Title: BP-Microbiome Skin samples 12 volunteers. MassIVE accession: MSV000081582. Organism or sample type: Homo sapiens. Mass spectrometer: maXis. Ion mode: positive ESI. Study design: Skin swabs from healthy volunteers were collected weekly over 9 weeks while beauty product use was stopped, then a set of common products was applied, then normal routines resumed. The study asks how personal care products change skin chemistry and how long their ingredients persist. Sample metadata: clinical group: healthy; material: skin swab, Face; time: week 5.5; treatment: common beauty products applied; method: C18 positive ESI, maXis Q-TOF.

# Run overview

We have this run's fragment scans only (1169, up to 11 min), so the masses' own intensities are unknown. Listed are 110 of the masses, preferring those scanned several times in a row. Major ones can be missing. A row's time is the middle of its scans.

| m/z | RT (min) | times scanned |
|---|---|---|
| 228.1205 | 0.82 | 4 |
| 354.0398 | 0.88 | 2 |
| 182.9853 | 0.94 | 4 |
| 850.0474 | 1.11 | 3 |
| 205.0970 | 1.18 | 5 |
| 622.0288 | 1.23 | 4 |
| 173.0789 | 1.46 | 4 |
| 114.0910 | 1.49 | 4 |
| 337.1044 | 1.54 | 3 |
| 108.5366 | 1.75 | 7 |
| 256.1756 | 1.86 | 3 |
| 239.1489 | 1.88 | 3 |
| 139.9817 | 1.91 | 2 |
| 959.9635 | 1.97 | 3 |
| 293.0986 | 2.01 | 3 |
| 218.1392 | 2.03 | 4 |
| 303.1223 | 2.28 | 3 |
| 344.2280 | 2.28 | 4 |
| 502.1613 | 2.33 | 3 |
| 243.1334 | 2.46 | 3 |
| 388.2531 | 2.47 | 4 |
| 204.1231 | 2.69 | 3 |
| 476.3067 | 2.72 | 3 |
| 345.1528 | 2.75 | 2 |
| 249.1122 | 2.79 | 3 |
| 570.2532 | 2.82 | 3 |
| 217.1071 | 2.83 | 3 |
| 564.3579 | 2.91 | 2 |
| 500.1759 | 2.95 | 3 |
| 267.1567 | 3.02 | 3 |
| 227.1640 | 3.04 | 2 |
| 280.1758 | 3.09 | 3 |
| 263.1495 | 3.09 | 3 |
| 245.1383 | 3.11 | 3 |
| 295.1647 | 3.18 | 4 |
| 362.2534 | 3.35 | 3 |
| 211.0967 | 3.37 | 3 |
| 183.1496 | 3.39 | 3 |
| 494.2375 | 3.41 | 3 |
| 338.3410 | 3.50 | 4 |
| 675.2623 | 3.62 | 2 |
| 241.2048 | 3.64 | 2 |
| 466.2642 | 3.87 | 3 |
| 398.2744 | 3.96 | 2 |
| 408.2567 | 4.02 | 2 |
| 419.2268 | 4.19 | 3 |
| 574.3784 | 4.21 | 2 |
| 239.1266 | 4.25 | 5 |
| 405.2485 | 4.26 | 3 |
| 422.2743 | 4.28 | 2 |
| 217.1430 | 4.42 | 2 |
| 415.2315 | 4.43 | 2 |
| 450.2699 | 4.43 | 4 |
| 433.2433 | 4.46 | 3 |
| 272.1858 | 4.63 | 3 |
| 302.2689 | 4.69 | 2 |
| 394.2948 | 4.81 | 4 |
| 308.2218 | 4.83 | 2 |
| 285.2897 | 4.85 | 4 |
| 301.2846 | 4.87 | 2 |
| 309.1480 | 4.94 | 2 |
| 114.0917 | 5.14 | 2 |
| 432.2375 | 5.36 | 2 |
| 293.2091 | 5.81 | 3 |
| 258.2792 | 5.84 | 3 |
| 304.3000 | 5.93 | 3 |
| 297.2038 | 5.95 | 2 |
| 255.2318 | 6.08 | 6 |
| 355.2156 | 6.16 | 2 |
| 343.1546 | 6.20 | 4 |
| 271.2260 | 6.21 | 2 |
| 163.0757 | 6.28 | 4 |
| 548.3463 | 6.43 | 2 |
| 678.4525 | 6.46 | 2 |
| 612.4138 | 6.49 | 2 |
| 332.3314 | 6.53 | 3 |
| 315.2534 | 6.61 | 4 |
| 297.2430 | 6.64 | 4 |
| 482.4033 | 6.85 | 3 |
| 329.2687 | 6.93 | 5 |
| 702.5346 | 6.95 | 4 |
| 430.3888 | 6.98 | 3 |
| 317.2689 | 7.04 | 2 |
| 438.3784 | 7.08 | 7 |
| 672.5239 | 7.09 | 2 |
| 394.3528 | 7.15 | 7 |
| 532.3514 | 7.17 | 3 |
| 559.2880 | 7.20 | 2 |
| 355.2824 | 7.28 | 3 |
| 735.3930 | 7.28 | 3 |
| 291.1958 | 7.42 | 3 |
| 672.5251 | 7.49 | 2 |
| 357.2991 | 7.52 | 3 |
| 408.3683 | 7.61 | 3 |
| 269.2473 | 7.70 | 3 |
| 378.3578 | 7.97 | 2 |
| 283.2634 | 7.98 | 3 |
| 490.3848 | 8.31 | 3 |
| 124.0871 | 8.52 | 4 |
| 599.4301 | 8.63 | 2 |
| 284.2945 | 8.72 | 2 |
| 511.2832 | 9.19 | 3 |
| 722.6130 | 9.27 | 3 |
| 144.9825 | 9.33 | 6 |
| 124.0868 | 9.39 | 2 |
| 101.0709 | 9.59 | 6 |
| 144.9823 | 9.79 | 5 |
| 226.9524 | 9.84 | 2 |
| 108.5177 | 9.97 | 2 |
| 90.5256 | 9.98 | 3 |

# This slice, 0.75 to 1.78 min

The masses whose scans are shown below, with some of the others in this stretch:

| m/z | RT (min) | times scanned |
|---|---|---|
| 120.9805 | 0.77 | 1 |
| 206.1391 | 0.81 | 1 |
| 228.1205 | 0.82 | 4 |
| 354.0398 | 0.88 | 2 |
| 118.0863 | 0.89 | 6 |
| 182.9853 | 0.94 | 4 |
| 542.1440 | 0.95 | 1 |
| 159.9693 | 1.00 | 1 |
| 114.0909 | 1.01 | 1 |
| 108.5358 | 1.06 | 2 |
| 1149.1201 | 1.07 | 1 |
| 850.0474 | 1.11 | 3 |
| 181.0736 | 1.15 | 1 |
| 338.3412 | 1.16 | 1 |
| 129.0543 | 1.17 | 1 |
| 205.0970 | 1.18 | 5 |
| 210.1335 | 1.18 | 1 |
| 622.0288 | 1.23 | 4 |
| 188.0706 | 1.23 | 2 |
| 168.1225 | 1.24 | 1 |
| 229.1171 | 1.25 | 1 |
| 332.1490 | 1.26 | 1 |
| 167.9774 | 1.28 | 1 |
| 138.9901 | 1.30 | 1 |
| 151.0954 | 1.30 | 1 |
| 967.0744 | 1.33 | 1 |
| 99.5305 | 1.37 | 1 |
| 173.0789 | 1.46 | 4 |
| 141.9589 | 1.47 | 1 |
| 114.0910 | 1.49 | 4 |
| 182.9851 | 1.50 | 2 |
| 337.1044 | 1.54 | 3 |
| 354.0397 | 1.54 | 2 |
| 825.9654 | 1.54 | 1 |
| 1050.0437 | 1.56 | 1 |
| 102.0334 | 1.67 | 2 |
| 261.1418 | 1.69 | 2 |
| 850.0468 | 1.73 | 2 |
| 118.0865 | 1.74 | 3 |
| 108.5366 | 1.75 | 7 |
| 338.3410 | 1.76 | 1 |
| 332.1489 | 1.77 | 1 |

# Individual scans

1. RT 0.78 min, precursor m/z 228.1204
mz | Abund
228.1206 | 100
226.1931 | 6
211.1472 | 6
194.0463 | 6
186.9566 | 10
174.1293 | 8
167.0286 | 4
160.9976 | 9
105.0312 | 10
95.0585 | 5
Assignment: Composition C9H19NNaO4+; not identified further. This ion alone may not settle the call.

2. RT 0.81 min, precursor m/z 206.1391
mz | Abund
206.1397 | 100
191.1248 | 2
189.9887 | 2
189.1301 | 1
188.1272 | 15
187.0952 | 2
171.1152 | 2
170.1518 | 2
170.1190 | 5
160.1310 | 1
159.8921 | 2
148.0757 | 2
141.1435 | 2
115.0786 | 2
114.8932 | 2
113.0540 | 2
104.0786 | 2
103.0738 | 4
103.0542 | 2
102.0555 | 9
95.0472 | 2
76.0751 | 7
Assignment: Tentatively Dexpanthenol, CC(C)(CO)C(O)C(=O)NCCCO (C9H19NO4, [M+H]+). Confidence 0.56.
Peaks: 206.1397 C9H20NO4+ precursor; 188.1272 C9H18NO3+ (loss of H2O); 103.0738 C5H11O2+; 103.0542 C8H7+; 102.0555 C4H8NO2+; 76.0751 C3H10NO+
Ranked candidates for C9H19NO4 [M+H]+: 0.56 Dexpanthenol, CC(C)(CO)C(O)C(=O)NCCCO; 0.44 none of these

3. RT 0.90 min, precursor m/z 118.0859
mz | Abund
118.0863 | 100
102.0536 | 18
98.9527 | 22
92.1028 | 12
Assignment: Ion formula probably C5H12NO2+.

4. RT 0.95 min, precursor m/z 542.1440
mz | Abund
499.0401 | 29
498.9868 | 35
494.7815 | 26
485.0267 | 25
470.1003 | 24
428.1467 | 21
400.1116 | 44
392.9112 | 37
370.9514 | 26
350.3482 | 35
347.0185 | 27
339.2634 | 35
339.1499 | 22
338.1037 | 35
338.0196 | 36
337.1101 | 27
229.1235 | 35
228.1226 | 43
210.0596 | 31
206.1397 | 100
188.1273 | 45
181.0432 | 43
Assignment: Tentative formulas, best first: C30H24NO9+, score 0.18.

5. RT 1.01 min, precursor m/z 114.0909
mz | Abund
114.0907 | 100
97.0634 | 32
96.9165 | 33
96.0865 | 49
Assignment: Ion formula probably C6H12NO+.

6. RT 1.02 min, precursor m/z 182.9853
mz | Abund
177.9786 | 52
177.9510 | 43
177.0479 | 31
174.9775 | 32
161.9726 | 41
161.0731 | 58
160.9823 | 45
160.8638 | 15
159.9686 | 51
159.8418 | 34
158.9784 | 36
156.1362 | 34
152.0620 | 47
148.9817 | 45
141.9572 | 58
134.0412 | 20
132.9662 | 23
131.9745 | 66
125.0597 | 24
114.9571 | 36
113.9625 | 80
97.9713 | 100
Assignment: Likely inorganic or metal-containing ion. This scan alone may not settle the call. Confidence 0.78.

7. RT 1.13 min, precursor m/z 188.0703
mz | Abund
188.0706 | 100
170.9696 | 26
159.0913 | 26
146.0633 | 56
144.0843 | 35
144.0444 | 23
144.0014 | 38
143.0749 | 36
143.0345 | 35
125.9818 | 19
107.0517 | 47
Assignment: Composition C11H10NO2+; not identified further. This scan alone may not settle the call. Much of the strong signal is not assigned to this ion.

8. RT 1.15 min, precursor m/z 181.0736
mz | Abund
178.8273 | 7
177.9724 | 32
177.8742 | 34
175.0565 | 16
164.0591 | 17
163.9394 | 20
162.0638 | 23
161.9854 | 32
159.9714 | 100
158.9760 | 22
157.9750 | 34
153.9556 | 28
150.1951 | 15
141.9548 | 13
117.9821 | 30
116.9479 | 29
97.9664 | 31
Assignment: Likely inorganic or metal-containing ion. This scan alone may not settle the call. Confidence 0.76.

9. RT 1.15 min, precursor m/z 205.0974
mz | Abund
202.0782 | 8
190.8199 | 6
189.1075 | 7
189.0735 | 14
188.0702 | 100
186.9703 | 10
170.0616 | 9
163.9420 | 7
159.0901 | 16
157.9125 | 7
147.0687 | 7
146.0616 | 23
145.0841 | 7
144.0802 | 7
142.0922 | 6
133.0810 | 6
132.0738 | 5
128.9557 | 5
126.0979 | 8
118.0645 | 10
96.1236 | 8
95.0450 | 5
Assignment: Likely formula C11H12N2O2 ([M+H]+, ion C11H13N2O2+). Confidence 0.90.
Peaks: 188.0702 C11H10NO2+ (loss of NH3); 159.0901 C10H11N2+ (loss of CH2O2); 144.0802 C10H10N+ (loss of CH3NO2); 118.0645 C8H8N+ (loss of C3H5NO2)
Ranked candidates for C11H12N2O2 [M+H]+: 0.24 Tryptophan, NC(Cc1c[nH]c2ccccc12)C(=O)O; 0.03 2-(1H-indol-3-ylmethylamino)acetic acid, O=C(O)CNCc1c[nH]c2ccccc12; 0.73 none of these

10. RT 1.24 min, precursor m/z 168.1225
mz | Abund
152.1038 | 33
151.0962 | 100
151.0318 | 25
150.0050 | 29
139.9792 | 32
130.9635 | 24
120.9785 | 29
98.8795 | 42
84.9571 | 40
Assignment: Ion formula probably C6H18NO4+. This ion alone may not settle the call. Much of the strong signal is not assigned to this ion.

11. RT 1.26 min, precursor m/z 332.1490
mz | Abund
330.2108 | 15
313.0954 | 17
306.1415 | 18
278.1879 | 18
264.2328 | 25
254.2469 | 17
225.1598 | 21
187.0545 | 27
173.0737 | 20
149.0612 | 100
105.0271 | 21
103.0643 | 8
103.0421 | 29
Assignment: Ion formula probably C18H22NO5+. This scan alone may not settle the call. Much of the strong signal is not assigned to this ion.

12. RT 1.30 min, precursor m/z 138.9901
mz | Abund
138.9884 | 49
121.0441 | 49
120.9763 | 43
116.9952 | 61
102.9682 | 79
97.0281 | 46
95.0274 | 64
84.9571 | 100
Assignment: Likely calcium adduct ion: CaCH7O5+. This scan alone may not settle the call. Confidence 0.82.

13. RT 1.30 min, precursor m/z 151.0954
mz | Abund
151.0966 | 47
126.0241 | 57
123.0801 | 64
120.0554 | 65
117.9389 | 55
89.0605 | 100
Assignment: Composition C6H15O4+; not identified further. This scan alone may not settle the call.

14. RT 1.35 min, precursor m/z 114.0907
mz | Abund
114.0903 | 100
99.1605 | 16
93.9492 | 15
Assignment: Composition C6H12NO+; not identified further. This scan alone may not settle the call.

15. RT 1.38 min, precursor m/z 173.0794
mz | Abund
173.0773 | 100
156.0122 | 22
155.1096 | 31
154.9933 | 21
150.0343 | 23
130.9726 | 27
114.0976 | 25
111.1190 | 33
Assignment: Ion formula probably C6H14NaO4+. This ion alone may not settle the call. Much of the strong signal is not assigned to this ion.

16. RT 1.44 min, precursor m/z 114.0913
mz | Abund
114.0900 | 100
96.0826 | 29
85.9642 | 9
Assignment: Composition C6H12NO+; not identified further. This scan alone may not settle the call.

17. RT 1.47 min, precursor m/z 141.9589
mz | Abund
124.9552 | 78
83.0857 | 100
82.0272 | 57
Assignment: Ion formula probably C4NO3S+. This ion alone may not settle the call.

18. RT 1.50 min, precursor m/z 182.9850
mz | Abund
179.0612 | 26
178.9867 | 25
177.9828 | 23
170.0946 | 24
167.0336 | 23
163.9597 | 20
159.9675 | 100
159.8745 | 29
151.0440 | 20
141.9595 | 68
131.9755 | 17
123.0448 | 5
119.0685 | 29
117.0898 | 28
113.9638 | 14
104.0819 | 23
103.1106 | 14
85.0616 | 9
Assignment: Likely inorganic or metal-containing ion. This scan alone may not settle the call. Confidence 0.78.

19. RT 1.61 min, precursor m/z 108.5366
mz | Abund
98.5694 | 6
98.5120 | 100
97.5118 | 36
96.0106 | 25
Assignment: Likely inorganic or metal-containing ion. This scan alone may not settle the call. Confidence 0.74.

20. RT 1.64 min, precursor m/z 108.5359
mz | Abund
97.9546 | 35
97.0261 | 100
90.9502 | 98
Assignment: Likely inorganic or metal-containing ion. This scan alone may not settle the call. Confidence 0.68.

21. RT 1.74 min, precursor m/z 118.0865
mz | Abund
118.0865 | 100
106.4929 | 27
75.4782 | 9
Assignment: Ion formula probably C5H12NO2+. This scan alone may not settle the call.

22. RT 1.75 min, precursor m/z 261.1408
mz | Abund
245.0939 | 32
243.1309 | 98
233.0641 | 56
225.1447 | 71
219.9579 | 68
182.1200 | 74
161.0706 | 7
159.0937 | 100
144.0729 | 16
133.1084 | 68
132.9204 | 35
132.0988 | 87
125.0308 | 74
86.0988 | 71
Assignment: Precursor loses H2O to 243.1309, C5H7NO3 to 132.0988.

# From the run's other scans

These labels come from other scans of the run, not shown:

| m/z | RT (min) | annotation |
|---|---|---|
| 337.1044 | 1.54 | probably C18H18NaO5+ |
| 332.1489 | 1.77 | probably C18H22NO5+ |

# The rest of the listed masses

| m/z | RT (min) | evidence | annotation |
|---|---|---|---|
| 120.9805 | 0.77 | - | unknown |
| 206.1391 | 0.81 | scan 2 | tentatively Dexpanthenol, C9H19NO4 [M+H]+ |
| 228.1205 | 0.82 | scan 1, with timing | probably [M+Na]+ of the molecule that gives 206.1391 (tentatively Dexpanthenol) |
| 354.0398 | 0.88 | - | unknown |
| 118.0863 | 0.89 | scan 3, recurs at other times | tentatively C5H12NO2+ (perhaps background, or a peak's tail) |
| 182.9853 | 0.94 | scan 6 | probably an inorganic or metal-containing ion |
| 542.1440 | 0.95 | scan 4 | unknown |
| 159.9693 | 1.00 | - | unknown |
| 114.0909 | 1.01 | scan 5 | tentatively C6H12NO+ |
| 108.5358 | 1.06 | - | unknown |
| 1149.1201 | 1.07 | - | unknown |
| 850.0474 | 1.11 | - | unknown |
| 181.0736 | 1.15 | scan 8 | probably an inorganic or metal-containing ion |
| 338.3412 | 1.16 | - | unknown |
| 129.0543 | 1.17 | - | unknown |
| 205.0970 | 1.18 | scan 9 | probably C11H12N2O2 [M+H]+ |
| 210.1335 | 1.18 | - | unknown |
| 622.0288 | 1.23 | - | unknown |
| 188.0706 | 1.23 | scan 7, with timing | probably [M+H-NH3]+ of the molecule that gives 205.0970 (C11H12N2O2) |
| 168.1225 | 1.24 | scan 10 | tentatively C6H18NO4+ (the spectrum may be mixed) |
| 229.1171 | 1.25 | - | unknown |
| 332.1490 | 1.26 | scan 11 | tentatively C18H22NO5+ (the spectrum may be mixed) |
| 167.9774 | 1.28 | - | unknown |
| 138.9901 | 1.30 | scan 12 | probably a calcium adduct ion |
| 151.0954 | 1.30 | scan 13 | probably C6H15O4+ |
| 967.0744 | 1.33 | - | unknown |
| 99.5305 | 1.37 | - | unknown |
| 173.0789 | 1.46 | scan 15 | tentatively C6H14NaO4+ (the spectrum may be mixed) |
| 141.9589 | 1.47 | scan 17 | tentatively C4NO3S+ |
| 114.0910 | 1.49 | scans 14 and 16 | probably C6H12NO+ |
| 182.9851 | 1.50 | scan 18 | probably an inorganic or metal-containing ion |
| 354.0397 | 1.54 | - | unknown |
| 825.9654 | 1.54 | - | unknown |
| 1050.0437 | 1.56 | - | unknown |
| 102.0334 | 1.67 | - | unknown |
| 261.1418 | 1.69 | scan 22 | unknown |
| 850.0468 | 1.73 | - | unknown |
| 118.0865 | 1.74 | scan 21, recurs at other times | tentatively C5H12NO2+ (perhaps background, or a peak's tail) |
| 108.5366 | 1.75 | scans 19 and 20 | probably an inorganic or metal-containing ion |
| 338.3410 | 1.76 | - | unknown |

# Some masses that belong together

- At 0.81 min, 2 masses probably come from one molecule, tentatively Dexpanthenol (C9H19NO4): 206.1391 [M+H]+ and 228.1205 [M+Na]+.
- At 1.18 min, 2 masses probably come from one molecule, C11H12N2O2: 205.0970 [M+H]+ and 188.0706 [M+H-NH3]+.